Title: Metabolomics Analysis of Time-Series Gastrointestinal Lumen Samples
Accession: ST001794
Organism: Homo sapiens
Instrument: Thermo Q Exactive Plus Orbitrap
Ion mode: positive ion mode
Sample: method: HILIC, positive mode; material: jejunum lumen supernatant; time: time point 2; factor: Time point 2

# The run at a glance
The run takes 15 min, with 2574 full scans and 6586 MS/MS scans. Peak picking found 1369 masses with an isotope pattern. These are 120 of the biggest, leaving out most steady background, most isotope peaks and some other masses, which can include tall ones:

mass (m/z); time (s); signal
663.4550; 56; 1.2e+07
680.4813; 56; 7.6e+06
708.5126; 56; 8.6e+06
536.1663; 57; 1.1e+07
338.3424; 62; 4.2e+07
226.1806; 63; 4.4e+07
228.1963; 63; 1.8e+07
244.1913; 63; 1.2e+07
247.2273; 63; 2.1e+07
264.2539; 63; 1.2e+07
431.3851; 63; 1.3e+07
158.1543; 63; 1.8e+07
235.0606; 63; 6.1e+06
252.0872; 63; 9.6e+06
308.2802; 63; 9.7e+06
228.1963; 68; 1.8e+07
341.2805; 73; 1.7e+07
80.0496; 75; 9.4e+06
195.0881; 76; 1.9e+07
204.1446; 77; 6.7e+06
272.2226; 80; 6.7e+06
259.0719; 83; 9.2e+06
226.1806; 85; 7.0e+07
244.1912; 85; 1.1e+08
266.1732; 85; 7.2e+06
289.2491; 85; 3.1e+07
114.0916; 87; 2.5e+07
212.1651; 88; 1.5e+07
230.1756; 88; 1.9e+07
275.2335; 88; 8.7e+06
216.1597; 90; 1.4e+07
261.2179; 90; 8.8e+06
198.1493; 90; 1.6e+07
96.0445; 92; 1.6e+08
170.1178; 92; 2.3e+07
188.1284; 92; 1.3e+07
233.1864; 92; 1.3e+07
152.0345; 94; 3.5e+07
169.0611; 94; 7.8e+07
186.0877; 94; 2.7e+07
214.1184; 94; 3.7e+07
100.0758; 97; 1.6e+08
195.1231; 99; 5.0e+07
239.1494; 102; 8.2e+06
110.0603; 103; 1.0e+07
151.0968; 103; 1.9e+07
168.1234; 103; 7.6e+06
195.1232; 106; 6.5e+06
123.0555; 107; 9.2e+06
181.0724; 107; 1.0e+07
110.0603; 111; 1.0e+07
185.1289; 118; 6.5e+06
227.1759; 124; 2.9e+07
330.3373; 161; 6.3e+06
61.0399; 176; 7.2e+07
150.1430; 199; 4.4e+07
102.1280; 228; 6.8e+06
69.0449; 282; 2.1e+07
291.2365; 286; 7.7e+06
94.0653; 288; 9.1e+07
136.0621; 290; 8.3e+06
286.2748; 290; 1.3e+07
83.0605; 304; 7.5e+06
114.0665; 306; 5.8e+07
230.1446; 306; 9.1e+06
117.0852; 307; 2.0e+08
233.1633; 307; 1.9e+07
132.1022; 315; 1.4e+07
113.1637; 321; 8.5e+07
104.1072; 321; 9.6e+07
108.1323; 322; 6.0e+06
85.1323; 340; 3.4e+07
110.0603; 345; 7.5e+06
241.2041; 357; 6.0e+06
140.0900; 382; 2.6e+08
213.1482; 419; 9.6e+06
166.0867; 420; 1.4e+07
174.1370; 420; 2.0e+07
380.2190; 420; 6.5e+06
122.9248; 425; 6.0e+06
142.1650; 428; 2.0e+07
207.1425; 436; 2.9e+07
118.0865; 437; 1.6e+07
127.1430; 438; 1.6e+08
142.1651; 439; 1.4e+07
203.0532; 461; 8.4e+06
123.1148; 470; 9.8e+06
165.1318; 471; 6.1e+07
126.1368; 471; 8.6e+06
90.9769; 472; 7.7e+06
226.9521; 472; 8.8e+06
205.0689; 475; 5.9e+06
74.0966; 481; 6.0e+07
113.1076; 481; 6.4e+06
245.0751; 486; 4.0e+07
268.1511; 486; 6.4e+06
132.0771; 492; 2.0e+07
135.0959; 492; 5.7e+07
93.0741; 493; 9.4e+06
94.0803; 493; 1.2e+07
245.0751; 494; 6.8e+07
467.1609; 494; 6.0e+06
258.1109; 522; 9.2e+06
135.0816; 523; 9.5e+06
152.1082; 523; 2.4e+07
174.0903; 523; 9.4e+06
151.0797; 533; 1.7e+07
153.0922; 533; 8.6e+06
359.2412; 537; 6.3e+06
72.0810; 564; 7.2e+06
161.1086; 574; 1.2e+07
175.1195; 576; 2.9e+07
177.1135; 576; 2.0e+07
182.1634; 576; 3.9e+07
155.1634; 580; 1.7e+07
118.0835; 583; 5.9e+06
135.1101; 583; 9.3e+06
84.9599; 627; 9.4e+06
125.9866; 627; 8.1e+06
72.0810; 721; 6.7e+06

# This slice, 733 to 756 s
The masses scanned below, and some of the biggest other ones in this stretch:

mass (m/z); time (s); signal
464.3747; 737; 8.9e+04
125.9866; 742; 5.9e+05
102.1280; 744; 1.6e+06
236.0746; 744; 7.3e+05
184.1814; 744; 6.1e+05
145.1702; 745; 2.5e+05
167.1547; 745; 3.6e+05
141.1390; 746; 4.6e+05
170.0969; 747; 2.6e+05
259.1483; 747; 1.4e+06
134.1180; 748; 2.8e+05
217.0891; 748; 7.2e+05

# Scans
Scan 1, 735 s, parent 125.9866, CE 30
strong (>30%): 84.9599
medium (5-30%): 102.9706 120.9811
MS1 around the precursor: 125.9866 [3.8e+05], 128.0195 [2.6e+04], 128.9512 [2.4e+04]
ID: Reads as calcium adduct ion (CaC3H4NO2+). (p = 0.65)

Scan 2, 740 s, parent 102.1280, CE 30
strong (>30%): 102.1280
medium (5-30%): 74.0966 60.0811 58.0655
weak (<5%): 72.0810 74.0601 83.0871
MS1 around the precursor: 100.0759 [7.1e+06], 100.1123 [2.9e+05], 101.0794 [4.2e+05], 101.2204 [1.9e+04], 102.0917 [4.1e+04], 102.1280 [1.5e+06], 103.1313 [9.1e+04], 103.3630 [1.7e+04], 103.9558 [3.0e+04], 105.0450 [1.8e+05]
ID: The ion is C6H16N+. (p = 1.00). Class: Organonitrogen compounds.
Annotated peaks:
58.0655 C3H8N+ loss of C3H8
60.0811 C3H10N+ loss of C3H6
72.0810 C4H10N+ loss of C2H6
74.0966 C4H12N+ loss of C2H4
102.1280 precursor

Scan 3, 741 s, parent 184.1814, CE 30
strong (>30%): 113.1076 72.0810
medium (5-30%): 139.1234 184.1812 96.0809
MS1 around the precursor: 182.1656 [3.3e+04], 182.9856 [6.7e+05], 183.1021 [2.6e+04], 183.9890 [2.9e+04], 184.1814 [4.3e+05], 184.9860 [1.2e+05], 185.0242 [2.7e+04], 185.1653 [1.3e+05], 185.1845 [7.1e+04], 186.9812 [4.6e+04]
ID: The ion is C10H22N3+. (p = 1.00).
Annotated peaks:
72.0810 C4H10N+
96.0809 C6H10N+ loss of C4H12N2
113.1076 C6H13N2+ loss of C4H9N
139.1234 C8H15N2+ loss of C2H7N
184.1812 precursor

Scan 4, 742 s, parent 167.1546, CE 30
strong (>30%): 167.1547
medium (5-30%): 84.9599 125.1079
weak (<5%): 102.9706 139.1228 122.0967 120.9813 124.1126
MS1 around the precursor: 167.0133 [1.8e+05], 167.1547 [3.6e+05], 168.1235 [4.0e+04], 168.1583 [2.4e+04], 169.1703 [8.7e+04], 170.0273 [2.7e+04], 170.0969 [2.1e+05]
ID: The ion is C10H19N2+. (p = 0.99).
Annotated peaks:
122.0967 C8H12N+ loss of C2H7N
124.1126 C8H14N+ loss of C2H5N
125.1079 C7H13N2+ loss of C3H6
139.1228 C8H15N2+ loss of C2H4
167.1547 precursor

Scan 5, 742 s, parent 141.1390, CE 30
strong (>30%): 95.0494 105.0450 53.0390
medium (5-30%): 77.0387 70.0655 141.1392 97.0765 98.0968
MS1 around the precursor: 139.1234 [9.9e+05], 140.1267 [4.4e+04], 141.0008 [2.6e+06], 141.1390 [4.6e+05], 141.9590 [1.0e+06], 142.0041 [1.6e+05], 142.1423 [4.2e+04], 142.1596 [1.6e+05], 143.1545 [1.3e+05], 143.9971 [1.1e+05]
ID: Ion C8H17N2+, likely [M+H]+ of C8H16N2; structure open. Much of the strong signal is not assigned to this ion. The spectrum may be mixed.

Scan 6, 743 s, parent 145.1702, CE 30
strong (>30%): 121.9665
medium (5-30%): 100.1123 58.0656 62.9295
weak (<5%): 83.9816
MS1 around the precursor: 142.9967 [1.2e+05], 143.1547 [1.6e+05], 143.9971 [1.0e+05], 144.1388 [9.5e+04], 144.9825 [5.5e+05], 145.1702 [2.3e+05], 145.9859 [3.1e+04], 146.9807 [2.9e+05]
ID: Tentative composition C8H21N2+. Much of the strong signal is not assigned to this ion. The spectrum may be mixed.

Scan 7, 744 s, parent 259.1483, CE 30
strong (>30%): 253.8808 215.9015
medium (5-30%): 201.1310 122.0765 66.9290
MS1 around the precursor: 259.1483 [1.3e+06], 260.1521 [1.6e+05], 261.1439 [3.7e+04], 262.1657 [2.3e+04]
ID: Likely inorganic or metal-containing ion. This scan alone may not settle the call. (p = 0.78)

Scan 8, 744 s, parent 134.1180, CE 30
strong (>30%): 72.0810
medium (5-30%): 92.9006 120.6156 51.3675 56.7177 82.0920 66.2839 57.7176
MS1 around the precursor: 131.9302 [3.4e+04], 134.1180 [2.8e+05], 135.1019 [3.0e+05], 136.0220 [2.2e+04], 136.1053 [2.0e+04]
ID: Ion C6H16NO2+, likely [M+H]+ of C6H15NO2; structure open. (p = 0.89).
Possible structures for C6H15NO2 [M+H]+ (probability):
2-(2-(Dimethylamino)ethoxy)ethanol, CN(C)CCOCCO (0.23)
2-(3-amino-2-methylpropoxy)ethanol, CC(CN)COCCO (0.04)
something else (0.73)
Annotated peaks:
72.0810 C4H10N+ loss of C2H6O2

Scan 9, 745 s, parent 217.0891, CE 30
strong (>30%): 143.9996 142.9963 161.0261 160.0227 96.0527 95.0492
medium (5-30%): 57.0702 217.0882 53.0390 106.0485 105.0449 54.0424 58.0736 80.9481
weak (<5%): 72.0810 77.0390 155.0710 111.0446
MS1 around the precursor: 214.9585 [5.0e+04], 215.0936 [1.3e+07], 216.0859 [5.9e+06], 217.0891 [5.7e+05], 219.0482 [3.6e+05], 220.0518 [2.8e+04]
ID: Reads as magnesium adduct ion (MgC4H16N3O4Na+). (p = 0.55)

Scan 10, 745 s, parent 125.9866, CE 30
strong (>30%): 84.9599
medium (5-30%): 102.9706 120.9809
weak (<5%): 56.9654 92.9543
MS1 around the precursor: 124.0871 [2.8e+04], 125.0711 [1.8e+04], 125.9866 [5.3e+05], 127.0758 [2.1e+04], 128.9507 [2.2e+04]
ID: Reads as calcium adduct ion (CaC3H4NO2+). (p = 0.65)

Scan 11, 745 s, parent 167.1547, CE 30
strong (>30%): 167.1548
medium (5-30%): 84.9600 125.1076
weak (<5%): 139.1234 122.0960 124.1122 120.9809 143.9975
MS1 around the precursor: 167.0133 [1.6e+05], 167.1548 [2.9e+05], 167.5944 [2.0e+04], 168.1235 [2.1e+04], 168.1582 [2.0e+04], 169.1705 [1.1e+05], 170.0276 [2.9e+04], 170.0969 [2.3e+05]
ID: The ion is C10H19N2+.

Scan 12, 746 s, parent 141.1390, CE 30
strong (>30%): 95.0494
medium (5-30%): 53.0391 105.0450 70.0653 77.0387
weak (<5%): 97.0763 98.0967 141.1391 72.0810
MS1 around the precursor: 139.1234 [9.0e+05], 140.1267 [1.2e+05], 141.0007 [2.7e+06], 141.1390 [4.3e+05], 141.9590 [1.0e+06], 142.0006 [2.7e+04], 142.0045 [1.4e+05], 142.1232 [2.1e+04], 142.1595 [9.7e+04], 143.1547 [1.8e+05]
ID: Ion C8H17N2+, likely [M+H]+ of C8H16N2; structure open. Much of the strong signal is not assigned to this ion. The spectrum may be mixed.

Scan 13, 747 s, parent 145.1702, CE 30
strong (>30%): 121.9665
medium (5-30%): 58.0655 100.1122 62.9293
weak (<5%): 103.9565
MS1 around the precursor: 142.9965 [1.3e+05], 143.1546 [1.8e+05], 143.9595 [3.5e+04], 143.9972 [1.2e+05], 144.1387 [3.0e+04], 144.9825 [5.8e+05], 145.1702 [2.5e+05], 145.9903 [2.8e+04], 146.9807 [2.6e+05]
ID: Tentative composition C8H21N2+. Much of the strong signal is not assigned to this ion. The spectrum may be mixed.

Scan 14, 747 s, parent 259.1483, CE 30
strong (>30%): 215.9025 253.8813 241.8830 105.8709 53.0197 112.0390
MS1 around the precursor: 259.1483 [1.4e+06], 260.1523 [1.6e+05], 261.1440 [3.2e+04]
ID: Likely inorganic or metal-containing ion. This scan alone may not settle the call. (p = 0.78)

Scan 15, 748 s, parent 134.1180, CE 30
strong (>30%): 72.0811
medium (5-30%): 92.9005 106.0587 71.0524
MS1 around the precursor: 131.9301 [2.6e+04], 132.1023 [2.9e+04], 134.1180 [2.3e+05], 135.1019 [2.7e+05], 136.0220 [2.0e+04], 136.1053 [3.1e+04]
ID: Ion C6H16NO2+, likely [M+H]+ of C6H15NO2; structure open. (p = 0.88).
Possible structures for C6H15NO2 [M+H]+ (probability):
2-(2-(Dimethylamino)ethoxy)ethanol, CN(C)CCOCCO (0.08)
2-(3-amino-2-methylpropoxy)ethanol, CC(CN)COCCO (0.03)
something else (0.89)
Annotated peaks:
72.0811 C4H10N+ loss of C2H6O2

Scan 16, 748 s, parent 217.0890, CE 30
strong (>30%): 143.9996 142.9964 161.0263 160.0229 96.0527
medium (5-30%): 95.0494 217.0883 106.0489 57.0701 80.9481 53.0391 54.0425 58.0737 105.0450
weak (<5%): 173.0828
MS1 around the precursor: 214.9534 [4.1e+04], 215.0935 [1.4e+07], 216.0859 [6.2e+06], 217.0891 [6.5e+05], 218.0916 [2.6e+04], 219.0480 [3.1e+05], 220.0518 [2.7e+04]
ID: Reads as magnesium adduct ion (MgC4H16N3O4Na+). (p = 0.55)

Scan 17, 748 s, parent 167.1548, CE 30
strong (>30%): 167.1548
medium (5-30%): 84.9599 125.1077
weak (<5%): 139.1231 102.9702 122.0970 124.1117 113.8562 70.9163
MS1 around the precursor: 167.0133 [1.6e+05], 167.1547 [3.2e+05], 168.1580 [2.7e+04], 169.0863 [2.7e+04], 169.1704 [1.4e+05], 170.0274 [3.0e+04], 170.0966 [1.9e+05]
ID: The ion is C10H19N2+. (p = 0.99).
Annotated peaks:
122.0970 C8H12N+ loss of C2H7N
124.1117 C8H14N+ loss of C2H5N
125.1077 C7H13N2+ loss of C3H6
139.1231 C8H15N2+ loss of C2H4
167.1548 precursor

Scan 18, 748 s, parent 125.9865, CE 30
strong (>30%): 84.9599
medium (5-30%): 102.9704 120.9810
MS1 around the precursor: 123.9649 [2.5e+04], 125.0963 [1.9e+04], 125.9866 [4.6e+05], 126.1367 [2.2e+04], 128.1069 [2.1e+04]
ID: Reads as calcium adduct ion (CaC3H4NO2+). (p = 0.65)

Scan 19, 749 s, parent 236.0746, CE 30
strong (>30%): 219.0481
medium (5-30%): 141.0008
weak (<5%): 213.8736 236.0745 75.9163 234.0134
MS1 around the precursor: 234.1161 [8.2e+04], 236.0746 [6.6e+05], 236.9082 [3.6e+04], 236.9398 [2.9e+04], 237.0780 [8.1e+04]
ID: Tentative composition C12H14NO2S+. (p = 0.78).
Annotated peaks:
141.0008 C6H5O2S+ loss of C6H9N
219.0481 C12H11O2S+ loss of NH3
236.0745 precursor

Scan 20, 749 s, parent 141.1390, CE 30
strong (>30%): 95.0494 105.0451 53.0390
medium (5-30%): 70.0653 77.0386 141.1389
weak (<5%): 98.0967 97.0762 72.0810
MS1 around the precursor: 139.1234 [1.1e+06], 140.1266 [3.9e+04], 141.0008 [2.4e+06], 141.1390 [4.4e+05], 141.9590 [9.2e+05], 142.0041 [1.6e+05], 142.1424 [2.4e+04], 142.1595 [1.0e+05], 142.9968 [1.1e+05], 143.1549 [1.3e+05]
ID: Ion C8H17N2+, likely [M+H]+ of C8H16N2; structure open. Much of the strong signal is not assigned to this ion. The spectrum may be mixed.

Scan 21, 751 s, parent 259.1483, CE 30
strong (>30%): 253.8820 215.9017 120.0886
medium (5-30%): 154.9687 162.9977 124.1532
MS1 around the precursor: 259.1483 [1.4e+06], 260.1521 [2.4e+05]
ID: Likely inorganic or metal-containing ion. This scan alone may not settle the call. (p = 0.78)

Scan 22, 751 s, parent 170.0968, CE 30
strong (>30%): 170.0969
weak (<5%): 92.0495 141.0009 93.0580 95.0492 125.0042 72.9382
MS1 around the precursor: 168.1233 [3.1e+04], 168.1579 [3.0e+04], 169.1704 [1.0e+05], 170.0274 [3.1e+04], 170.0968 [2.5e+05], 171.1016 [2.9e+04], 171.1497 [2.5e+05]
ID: The ion is C12H12N+.

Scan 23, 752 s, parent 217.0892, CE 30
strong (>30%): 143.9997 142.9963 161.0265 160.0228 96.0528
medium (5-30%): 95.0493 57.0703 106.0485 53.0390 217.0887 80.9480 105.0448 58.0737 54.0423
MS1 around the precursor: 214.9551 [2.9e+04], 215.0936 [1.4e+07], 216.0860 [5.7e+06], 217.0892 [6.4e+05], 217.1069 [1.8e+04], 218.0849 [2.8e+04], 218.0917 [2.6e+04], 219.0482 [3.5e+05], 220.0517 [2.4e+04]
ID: Losses from the precursor: C4H8 to 161.0265. Small ions: 95.0493 C6H7O+, 57.0703 C4H9+, 53.0390 C4H5+. No confident formula. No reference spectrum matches.

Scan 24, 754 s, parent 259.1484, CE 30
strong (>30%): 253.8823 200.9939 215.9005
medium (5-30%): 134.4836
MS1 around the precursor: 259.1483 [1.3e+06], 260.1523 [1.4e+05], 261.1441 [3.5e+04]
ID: Likely inorganic or metal-containing ion. This scan alone may not settle the call. (p = 0.78)

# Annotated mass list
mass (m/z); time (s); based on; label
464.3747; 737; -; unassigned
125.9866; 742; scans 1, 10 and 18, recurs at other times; probably a calcium adduct ion (perhaps background, or a peak's tail)
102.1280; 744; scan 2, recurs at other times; C6H16N+ (perhaps background, or a peak's tail)
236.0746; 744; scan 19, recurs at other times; tentatively C12H14NO2S+ (perhaps background, or a peak's tail)
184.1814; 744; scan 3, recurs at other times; C10H22N3+ (perhaps background, or a peak's tail)
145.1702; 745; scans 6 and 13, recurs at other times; tentatively C8H21N2+ (the spectrum may be mixed) (perhaps background, or a peak's tail)
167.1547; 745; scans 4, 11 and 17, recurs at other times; C10H19N2+ (perhaps background, or a peak's tail)
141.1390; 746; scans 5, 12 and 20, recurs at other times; probably C8H16N2 [M+H]+ (the spectrum may be mixed) (perhaps background, or a peak's tail)
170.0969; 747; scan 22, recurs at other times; probably C12H12N+ (perhaps background, or a peak's tail)
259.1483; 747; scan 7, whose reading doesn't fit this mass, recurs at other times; unassigned (perhaps background, or a peak's tail)
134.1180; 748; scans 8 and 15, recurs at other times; probably C6H15NO2 [M+H]+ (perhaps background, or a peak's tail)
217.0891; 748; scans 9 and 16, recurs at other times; probably a magnesium adduct ion (perhaps background, or a peak's tail)